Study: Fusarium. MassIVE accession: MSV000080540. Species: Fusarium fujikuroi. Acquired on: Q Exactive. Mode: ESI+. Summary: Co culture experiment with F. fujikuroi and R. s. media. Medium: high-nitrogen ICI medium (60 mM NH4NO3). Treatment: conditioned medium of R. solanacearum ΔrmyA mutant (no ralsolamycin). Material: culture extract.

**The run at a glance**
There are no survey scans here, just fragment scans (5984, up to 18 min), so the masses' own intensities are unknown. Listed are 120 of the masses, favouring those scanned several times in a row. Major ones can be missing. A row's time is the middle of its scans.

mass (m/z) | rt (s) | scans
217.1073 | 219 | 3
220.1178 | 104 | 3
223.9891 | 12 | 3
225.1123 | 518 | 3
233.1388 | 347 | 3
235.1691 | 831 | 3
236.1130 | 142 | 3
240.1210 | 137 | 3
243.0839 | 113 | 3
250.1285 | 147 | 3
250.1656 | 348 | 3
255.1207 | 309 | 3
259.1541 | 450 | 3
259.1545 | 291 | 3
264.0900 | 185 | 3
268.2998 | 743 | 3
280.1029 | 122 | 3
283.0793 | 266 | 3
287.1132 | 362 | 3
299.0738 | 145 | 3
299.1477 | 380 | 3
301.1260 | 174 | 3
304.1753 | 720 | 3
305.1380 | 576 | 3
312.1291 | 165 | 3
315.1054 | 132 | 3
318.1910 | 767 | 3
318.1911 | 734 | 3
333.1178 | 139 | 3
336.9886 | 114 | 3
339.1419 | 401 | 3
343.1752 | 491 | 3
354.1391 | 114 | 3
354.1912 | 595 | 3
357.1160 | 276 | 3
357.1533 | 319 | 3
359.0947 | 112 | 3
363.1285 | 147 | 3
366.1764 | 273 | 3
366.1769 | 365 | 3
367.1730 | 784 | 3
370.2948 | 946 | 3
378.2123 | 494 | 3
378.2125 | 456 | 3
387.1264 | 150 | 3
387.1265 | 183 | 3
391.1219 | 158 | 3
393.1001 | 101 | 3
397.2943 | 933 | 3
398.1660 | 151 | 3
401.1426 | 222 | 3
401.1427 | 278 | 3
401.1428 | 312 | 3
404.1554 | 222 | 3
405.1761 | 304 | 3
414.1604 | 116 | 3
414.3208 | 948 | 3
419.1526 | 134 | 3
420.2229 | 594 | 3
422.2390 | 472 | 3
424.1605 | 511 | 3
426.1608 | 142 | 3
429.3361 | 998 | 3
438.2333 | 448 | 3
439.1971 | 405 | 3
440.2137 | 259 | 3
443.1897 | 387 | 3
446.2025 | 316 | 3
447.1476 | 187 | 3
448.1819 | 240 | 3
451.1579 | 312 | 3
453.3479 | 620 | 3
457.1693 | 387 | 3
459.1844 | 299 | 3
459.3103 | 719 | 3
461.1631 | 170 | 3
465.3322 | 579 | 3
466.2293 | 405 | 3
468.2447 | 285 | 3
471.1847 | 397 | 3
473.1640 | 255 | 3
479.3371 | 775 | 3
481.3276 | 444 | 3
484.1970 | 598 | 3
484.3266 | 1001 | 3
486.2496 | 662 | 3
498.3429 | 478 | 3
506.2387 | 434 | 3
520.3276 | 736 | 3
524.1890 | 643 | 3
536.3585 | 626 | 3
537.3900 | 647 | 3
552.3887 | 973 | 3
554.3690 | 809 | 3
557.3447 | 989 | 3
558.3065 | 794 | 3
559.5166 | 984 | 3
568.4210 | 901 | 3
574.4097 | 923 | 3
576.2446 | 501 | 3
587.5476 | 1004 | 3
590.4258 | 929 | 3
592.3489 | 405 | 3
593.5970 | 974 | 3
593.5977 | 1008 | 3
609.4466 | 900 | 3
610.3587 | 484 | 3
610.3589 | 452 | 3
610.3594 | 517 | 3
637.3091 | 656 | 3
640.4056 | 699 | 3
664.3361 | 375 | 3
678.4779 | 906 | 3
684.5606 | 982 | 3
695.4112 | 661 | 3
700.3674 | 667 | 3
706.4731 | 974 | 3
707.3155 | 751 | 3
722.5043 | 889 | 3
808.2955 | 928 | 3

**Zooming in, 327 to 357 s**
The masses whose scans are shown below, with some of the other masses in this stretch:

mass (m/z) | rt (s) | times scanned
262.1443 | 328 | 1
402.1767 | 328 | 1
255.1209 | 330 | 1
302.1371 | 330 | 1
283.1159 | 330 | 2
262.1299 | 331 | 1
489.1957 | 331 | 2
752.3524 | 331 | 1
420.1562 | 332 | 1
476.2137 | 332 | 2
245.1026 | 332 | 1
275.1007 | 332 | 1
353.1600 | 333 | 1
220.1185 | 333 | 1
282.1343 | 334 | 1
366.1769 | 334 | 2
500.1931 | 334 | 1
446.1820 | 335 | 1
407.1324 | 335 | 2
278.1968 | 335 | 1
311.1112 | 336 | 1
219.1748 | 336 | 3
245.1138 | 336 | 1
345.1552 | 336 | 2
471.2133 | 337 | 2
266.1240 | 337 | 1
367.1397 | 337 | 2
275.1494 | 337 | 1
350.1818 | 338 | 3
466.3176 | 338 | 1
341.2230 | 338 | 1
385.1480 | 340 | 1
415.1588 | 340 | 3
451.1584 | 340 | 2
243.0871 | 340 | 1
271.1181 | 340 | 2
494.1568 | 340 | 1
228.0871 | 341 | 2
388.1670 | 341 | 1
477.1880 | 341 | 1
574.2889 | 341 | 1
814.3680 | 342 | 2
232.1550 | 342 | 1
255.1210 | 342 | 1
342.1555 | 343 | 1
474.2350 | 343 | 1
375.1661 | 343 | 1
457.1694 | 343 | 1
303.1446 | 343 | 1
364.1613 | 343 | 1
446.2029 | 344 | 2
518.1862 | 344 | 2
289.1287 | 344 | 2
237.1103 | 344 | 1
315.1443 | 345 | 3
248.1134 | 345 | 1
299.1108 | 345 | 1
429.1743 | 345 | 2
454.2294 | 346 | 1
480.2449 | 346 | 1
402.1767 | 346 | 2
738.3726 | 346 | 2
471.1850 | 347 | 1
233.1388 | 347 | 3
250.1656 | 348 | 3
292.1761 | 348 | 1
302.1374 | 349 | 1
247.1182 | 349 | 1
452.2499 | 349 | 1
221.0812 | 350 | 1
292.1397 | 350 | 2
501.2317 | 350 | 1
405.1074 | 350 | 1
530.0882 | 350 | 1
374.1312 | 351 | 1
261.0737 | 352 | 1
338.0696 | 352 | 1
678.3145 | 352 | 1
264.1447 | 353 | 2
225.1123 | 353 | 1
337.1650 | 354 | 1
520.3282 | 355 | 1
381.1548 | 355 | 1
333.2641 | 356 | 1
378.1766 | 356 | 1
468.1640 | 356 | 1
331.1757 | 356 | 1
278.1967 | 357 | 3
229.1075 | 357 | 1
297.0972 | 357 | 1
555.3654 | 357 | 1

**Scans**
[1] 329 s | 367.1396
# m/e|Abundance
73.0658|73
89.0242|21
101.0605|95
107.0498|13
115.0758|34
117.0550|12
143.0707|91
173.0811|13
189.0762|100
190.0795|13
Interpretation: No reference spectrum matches. Ranked ion formulas (unconfirmed): C18H23O8+, score 0.53; C19H19N4O4+, score 0.22. If right, neutral C18H22O8, [M+H]+. If C18H23O8+: assigned ions: 189.0762 C8H13O5+, 173.0811 C8H13O4+, 117.0550 C5H9O3+, 115.0758 C6H11O2+, 107.0498 C7H7O+, 101.0605 C5H9O2+, 89.0242 C3H5O3+, 73.0658 C4H9O+.

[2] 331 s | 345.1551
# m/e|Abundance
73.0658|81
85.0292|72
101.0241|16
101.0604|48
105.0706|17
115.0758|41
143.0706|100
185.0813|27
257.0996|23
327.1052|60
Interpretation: Ion formula probably C16H25O8+. The call may need more than this one scan. Confidence 0.67.
Peak assignments: 73.0658: C4H9O+; 85.0292: C4H5O2+; 101.0241: C4H5O3+; 101.0604: C5H9O2+; 105.0706: C8H9+; 115.0758: C6H11O2+; 185.0813: C9H13O4+
Candidates, with the chance of each: 0.17 1,4,11,14-tetraoxacycloicosane-5,10,15,20-tetrone, O=C1CCCCC(=O)OCCOC(=O)CCCCC(=O)OCCO1 as [M+H]+; 0.03 O=C(O)CCCCC(=O)OCCOCCOC(=O)CCCCC(=O)O as [M+H-H2O]+; 0.80 not listed

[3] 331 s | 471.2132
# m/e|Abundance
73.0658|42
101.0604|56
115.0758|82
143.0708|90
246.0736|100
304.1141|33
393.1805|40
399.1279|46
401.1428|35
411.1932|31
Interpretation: Ion formula probably C25H31N2O7+. Another ion of the same compound would help confirm this. Confidence 0.83.
Peak assignments: 73.0658: C4H9O+; 101.0604: C5H9O2+; 115.0758: C6H11O2+; 246.0736: C10H14O7+•; 411.1932: C23H27N2O5+ loss of C2H4O2

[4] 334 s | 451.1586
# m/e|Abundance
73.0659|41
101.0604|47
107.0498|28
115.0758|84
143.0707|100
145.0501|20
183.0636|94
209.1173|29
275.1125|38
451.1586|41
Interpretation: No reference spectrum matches. Ranked ion formulas (unconfirmed): C20H28NaO10+, score 0.10. By mass alone: 107.0498 C7H7O+, 101.0604 C5H9O2+, 73.0659 C4H9O+.

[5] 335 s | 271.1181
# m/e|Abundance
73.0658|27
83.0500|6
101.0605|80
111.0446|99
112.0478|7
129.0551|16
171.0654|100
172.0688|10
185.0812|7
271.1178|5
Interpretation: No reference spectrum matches. Ranked ion formulas (unconfirmed): C13H19O6+, score 0.80. If right, neutral C13H18O6, [M+H]+. If C13H19O6+: assigned product ions: 185.0812 C9H13O4+, 171.0654 C8H11O4+, 129.0551 C6H9O3+, 111.0446 C6H7O2+, 101.0605 C5H9O2+, 83.0500 C5H7O+, 73.0658 C4H9O+.

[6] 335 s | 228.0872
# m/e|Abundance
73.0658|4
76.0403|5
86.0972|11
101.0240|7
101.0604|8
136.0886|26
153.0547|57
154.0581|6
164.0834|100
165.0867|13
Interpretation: Ion formula probably C10H14NO5+. Another ion of the same compound would help confirm this.

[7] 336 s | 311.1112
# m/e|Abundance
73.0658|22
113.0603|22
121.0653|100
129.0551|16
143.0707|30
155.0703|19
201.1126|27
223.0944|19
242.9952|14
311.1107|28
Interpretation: Ion formula probably C14H16N4NaO3+. Confidence 0.53.
Peak assignments: 73.0658: C4H9O+; 113.0603: C6H9O2+; 121.0653: C8H9O+; 129.0551: C6H9O3+; 155.0703: C8H11O3+; 311.1107: C14H16N4NaO3+ precursor

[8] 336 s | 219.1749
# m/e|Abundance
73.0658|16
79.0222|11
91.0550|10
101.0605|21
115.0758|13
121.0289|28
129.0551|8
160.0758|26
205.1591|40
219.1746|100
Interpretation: Ion formula probably C15H23O+. This scan alone may not settle the call.

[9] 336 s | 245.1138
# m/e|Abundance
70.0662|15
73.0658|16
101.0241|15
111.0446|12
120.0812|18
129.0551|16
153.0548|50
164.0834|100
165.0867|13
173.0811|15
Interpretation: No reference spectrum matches. No formula scored well. By mass alone: 101.0241 C4H5O3+, 73.0658 C4H9O+, 70.0662 C4H8N+.

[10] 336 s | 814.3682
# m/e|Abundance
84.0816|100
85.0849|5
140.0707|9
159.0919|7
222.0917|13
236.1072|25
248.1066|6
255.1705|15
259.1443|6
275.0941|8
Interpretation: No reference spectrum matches. No formula scored well. By mass alone: 159.0919 C10H11N2+, 84.0816 C5H10N+. Possible markers: 84.0816 (lysine or pipecolate immonium).

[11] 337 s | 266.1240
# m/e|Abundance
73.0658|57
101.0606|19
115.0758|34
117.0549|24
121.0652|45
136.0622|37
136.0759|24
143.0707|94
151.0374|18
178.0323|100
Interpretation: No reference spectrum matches. No formula scored well. By mass alone: 117.0549 C5H9O3+, 101.0606 C5H9O2+, 73.0658 C4H9O+.

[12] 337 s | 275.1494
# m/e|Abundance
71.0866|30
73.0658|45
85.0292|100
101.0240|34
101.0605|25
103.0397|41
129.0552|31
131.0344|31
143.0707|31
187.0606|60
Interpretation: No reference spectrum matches. No formula scored well. By mass alone: 103.0397 C4H7O3+, 101.0605 C5H9O2+, 101.0240 C4H5O3+, 85.0292 C4H5O2+, 73.0658 C4H9O+, 71.0866 C5H11+.

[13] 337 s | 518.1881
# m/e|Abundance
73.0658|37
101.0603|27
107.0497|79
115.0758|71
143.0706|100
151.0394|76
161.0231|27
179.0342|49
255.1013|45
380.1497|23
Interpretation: Ion formula probably C22H32NO13+. Confidence 0.75.
Peak assignments: 73.0658: C4H9O+; 101.0603: C5H9O2+; 107.0497: C7H7O+; 115.0758: C6H11O2+; 151.0394: C8H7O3+; 161.0231: C9H5O3+; 179.0342: C9H7O4+; 255.1013: C16H15O3+; 380.1497: C19H24O8+•

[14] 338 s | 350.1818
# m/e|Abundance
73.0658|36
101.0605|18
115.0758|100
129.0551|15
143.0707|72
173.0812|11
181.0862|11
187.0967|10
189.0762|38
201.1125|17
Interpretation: Ion formula probably C15H28NO8+. Confidence 0.75.
Peak assignments: 73.0658: C4H9O+; 101.0605: C5H9O2+; 115.0758: C6H11O2+; 129.0551: C6H9O3+; 173.0812: C8H13O4+; 181.0862: C10H13O3+; 187.0967: C9H15O4+; 189.0762: C8H13O5+; 201.1125: C10H17O4+

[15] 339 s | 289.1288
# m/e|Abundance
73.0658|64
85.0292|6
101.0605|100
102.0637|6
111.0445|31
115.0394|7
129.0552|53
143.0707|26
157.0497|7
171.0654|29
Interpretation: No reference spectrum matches. Ranked ion formulas (unconfirmed): C13H21O7+, score 0.68; C14H17N4O3+, score 0.31. If right, neutral C13H20O7, [M+H]+. If C13H21O7+: fragments: 171.0654 C8H11O4+, 157.0497 C7H9O4+, 129.0552 C6H9O3+, 115.0394 C5H7O3+, 111.0445 C6H7O2+, 101.0605 C5H9O2+, 85.0292 C4H5O2+, 73.0658 C4H9O+.

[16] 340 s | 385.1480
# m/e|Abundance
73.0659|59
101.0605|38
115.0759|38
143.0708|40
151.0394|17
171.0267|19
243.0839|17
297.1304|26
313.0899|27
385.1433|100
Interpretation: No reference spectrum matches. No formula scored well. By mass alone: 101.0605 C5H9O2+, 73.0659 C4H9O+.

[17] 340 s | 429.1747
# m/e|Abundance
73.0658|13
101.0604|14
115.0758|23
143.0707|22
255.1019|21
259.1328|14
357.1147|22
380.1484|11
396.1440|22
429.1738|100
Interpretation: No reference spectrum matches. No formula scored well. By mass alone: 101.0604 C5H9O2+, 73.0658 C4H9O+.

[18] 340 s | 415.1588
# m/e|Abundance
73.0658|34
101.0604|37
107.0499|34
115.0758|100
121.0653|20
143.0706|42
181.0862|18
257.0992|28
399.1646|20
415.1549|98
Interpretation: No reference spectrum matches. No formula scored well. By mass alone: 107.0499 C7H7O+, 101.0604 C5H9O2+, 73.0658 C4H9O+.

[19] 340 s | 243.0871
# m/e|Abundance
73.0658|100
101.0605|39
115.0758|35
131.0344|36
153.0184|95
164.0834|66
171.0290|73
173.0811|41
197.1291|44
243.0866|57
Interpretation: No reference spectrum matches. No formula scored well. By mass alone: 101.0605 C5H9O2+, 73.0658 C4H9O+.

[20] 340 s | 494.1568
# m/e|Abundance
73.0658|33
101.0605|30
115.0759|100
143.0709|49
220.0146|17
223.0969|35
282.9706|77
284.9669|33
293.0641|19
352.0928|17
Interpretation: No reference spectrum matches. No formula scored well. By mass alone: 101.0605 C5H9O2+, 73.0658 C4H9O+.

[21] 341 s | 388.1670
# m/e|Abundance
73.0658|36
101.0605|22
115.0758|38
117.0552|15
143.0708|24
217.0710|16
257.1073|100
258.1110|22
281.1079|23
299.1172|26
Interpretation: Ion formula probably C20H23FN3O4+. Confidence 0.55.
Peak assignments: 73.0658: C4H9O+; 101.0605: C5H9O2+; 115.0758: C6H11O2+; 117.0552: C5H9O3+; 257.1073: C18H13N2+; 281.1079: C17H14FN2O+

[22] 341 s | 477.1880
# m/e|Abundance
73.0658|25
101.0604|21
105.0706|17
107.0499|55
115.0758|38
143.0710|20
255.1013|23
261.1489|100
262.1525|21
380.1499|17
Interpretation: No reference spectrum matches. No formula scored well. By mass alone: 107.0499 C7H7O+, 105.0706 C8H9+, 101.0604 C5H9O2+, 73.0658 C4H9O+.

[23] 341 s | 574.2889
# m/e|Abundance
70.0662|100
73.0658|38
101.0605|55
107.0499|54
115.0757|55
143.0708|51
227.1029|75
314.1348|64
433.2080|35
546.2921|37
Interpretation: Ion C28H40N5O8+, likely [M+H]+ of C28H39N5O8; structure open. Confidence 0.80.
Peak assignments: 70.0662: C4H8N+; 73.0658: C4H9O+; 101.0605: C5H9O2+; 107.0499: C7H7O+; 115.0757: C6H11O2+; 227.1029: C10H15N2O4+; 314.1348: C13H20N3O6+; 433.2080: C21H29N4O6+; 546.2921: C27H40N5O7+ loss of CO
Candidates for C28H39N5O8 [M+H]+, with the chance of each: 0.14 CCC(C)C1NC(=O)C(Cc2ccccc2)NC(=O)C(CO)NC(=O)C(CCC(=O)O)NC(=O)C2CCCN2C1=O (in silico); 0.86 not listed

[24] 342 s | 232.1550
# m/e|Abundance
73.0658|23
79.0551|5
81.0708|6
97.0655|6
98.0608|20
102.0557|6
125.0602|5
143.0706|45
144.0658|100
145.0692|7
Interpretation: The ion is C11H22NO4+. Confidence 0.91.
Peak assignments: 73.0658: C4H9O+; 79.0551: C6H7+; 81.0708: C6H9+; 97.0655: C6H9O+; 98.0608: C5H8NO+; 102.0557: C4H8NO2+; 125.0602: C7H9O2+; 144.0658: C6H10NO3+ loss of C5H12O

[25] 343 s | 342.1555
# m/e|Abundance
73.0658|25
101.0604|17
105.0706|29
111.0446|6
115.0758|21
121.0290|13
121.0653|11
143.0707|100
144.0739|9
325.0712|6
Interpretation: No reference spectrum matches. Ranked ion formulas (unconfirmed): C16H24NO7+, score 0.57. If right, neutral C16H20O7, [M+NH4]+. If C16H24NO7+: fragments: 121.0653 C8H9O+, 121.0290 C7H5O2+, 115.0758 C6H11O2+, 111.0446 C6H7O2+, 105.0706 C8H9+, 101.0604 C5H9O2+, 73.0658 C4H9O+.

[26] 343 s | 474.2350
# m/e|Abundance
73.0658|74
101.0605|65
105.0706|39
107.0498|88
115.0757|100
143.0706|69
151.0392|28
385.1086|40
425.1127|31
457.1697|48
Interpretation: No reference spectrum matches. Ranked ion formulas (unconfirmed): C22H36NO10+, score 0.12. By mass alone: 107.0498 C7H7O+, 105.0706 C8H9+, 101.0605 C5H9O2+, 73.0658 C4H9O+.

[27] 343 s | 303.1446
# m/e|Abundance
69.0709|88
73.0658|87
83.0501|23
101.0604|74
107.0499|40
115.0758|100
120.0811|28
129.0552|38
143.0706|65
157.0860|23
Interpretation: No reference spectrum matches. Ranked ion formulas (unconfirmed): C15H19N4O3+, score 0.54. If right, neutral C15H18N4O3, [M+H]+. If C15H19N4O3+: assigned product ions: 157.0860 C8H13O3+, 129.0552 C6H9O3+, 120.0811 C8H10N+, 115.0758 C6H11O2+, 107.0499 C7H7O+, 101.0604 C5H9O2+, 83.0501 C5H7O+, 73.0658 C4H9O+, 69.0709 C5H9+.

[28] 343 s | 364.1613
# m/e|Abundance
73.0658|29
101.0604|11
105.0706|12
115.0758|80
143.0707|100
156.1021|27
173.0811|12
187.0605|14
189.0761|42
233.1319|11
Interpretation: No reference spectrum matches. No formula scored well. By mass alone: 105.0706 C8H9+, 101.0604 C5H9O2+, 73.0658 C4H9O+.

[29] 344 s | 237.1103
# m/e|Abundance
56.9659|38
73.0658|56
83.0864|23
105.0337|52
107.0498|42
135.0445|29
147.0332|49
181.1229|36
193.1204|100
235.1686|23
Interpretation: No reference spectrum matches. No formula scored well. Losses from the precursor: CO2 to 193.1204. By mass alone: 83.0864 C6H11+, 73.0658 C4H9O+.

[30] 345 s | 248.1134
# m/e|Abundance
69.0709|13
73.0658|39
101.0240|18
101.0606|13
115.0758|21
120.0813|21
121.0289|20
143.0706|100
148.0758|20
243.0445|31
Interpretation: Ion formula probably C10H18NO6+. Confidence 0.82.
Peak assignments: 69.0709: C5H9+; 73.0658: C4H9O+; 101.0240: C4H5O3+; 101.0606: C5H9O2+; 115.0758: C6H11O2+; 120.0813: C8H10N+; 121.0289: C7H5O2+; 148.0758: C9H10NO+

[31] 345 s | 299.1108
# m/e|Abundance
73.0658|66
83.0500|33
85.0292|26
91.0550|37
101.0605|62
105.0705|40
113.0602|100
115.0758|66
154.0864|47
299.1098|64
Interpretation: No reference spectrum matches. No formula scored well. By mass alone: 105.0705 C8H9+, 101.0605 C5H9O2+, 91.0550 C7H7+, 85.0292 C4H5O2+, 83.0500 C5H7O+, 73.0658 C4H9O+. Possible markers: 91.0550 (benzyl or tropylium).

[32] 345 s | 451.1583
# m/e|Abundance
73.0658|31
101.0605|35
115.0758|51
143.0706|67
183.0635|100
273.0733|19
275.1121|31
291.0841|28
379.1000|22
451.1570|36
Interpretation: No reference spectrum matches. Ranked ion formulas (unconfirmed): C20H28NaO10+, score 0.11. By mass alone: 101.0605 C5H9O2+, 73.0658 C4H9O+.

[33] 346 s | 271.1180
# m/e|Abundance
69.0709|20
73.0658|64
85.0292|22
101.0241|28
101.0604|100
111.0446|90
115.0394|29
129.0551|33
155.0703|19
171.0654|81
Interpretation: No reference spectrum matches. Ranked ion formulas (unconfirmed): C13H19O6+, score 0.75. If right, neutral C13H18O6, [M+H]+. If C13H19O6+: peaks explained: 171.0654 C8H11O4+, 155.0703 C8H11O3+, 129.0551 C6H9O3+, 115.0394 C5H7O3+, 111.0446 C6H7O2+, 101.0604 C5H9O2+, 101.0241 C4H5O3+, 85.0292 C4H5O2+, 73.0658 C4H9O+, 69.0709 C5H9+.

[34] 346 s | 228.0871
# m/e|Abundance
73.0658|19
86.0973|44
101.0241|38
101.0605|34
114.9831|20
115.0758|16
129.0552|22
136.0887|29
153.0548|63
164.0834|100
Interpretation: Ion formula probably C10H14NO5+. Another ion of the same compound would help confirm this. Confidence 0.58.
Peak assignments: 73.0658: C4H9O+; 101.0241: C4H5O3+; 101.0605: C5H9O2+; 115.0758: C6H11O2+; 129.0552: C6H9O3+ loss of C4H5NO2; 136.0887: C9H12O+•; 153.0548: C8H9O3+ loss of C2H5NO2

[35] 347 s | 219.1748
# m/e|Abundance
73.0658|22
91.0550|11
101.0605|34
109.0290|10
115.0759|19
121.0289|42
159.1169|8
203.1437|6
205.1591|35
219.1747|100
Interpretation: Ion formula probably C15H23O+. This scan alone may not settle the call.

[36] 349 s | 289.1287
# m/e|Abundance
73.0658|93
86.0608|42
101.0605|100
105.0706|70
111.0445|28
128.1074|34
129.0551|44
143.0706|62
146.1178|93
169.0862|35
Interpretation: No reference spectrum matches. Ranked ion formulas (unconfirmed): C14H17N4O3+, score 0.54. If right, neutral C14H16N4O3, [M+H]+. If C14H17N4O3+: assigned ions: 169.0862 C9H13O3+, 129.0551 C6H9O3+, 111.0445 C6H7O2+, 105.0706 C8H9+, 101.0605 C5H9O2+, 86.0608 C4H8NO+, 73.0658 C4H9O+.

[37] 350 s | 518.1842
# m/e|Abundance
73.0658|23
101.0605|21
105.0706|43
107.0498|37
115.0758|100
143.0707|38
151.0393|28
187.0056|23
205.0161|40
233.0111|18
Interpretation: Ion formula probably C22H32NO13+. Confidence 0.75.
Peak assignments: 73.0658: C4H9O+; 101.0605: C5H9O2+; 105.0706: C8H9+; 107.0498: C7H7O+; 115.0758: C6H11O2+; 151.0393: C8H7O3+

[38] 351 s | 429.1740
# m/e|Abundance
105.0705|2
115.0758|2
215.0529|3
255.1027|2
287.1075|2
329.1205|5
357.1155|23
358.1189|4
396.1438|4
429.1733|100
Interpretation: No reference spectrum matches. No formula scored well. By mass alone: 105.0705 C8H9+.

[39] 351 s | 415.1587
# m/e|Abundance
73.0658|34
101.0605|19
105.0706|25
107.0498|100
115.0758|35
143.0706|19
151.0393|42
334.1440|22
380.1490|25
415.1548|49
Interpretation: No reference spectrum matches. No formula scored well. By mass alone: 105.0706 C8H9+, 101.0605 C5H9O2+, 73.0658 C4H9O+.

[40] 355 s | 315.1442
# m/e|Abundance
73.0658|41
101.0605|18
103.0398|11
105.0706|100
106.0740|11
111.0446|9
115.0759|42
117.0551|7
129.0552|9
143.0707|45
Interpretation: Ion formula probably C15H23O7+. Confidence 0.56.
Peak assignments: 73.0658: C4H9O+; 101.0605: C5H9O2+; 103.0398: C4H7O3+; 105.0706: C8H9+; 111.0446: C6H7O2+; 115.0759: C6H11O2+; 117.0551: C5H9O3+; 129.0552: C6H9O3+

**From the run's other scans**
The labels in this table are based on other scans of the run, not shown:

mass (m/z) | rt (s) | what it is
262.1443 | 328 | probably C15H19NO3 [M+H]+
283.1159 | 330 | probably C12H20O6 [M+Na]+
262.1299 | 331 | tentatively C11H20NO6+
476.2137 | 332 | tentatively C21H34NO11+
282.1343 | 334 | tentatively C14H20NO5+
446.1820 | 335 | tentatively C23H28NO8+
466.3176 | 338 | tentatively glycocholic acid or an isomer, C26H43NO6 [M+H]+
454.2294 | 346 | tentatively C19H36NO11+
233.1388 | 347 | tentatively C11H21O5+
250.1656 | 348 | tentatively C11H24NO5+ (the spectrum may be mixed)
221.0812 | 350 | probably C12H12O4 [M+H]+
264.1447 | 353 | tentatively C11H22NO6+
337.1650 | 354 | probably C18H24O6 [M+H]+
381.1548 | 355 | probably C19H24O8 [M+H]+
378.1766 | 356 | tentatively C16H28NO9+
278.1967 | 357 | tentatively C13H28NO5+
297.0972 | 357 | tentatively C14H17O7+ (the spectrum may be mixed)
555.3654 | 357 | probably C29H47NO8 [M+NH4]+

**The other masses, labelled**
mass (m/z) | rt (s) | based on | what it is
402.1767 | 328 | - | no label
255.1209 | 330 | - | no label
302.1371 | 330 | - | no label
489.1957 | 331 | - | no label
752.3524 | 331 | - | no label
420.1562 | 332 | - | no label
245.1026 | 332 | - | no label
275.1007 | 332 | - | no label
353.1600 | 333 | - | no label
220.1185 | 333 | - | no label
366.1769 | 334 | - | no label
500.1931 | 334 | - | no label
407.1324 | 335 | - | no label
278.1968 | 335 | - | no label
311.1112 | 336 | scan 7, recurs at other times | tentatively C14H16N4NaO3+ (perhaps background, or a peak's tail)
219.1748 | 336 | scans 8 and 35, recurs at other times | tentatively C15H23O+ (perhaps background, or a peak's tail)
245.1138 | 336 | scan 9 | no label
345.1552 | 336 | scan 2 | tentatively C16H25O8+
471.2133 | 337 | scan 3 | tentatively C25H31N2O7+
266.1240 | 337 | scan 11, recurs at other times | no label (perhaps background, or a peak's tail)
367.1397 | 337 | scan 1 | no label
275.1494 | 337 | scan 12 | no label
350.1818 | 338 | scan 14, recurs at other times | tentatively C15H28NO8+ (perhaps background, or a peak's tail)
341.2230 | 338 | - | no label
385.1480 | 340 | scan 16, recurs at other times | no label (perhaps background, or a peak's tail)
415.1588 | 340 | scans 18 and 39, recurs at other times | no label (perhaps background, or a peak's tail)
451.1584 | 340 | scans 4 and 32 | no label
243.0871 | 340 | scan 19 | no label
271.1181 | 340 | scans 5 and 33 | no label
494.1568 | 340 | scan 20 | no label
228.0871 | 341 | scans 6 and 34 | tentatively C10H14NO5+
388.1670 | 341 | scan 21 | tentatively C20H23FN3O4+
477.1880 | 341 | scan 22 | no label
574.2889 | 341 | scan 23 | probably C28H39N5O8 [M+H]+
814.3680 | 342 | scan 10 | no label
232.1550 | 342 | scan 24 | C11H22NO4+
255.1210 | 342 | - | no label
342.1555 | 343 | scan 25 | no label
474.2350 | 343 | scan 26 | no label
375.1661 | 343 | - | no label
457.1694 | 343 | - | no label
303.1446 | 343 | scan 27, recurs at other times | no label (perhaps background, or a peak's tail)
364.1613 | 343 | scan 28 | no label
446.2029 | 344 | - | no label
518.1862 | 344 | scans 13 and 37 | tentatively C22H32NO13+
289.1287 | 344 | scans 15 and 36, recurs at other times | no label (perhaps background, or a peak's tail)
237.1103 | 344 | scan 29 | no label
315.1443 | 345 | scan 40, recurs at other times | tentatively C15H23O7+ (perhaps background, or a peak's tail)
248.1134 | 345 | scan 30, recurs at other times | tentatively C10H18NO6+ (perhaps background, or a peak's tail)
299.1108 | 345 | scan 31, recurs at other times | no label (perhaps background, or a peak's tail)
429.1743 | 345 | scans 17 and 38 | no label
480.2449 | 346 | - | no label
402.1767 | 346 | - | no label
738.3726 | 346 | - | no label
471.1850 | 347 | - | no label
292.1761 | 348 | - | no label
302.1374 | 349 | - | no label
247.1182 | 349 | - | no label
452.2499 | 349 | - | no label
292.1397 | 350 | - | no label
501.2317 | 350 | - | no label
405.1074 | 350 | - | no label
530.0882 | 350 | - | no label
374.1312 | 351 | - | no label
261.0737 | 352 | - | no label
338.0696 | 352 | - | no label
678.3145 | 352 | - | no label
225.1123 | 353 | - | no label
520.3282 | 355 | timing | probably [M+H-H2O]+ of the molecule that gives 555.3654 (C29H47NO8)
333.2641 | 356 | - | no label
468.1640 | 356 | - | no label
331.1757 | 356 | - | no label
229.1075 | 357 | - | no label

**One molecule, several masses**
- At 357 s, 2 masses probably come from one molecule, C29H47NO8: 555.3654 [M+NH4]+ and 520.3282 [M+H-H2O]+.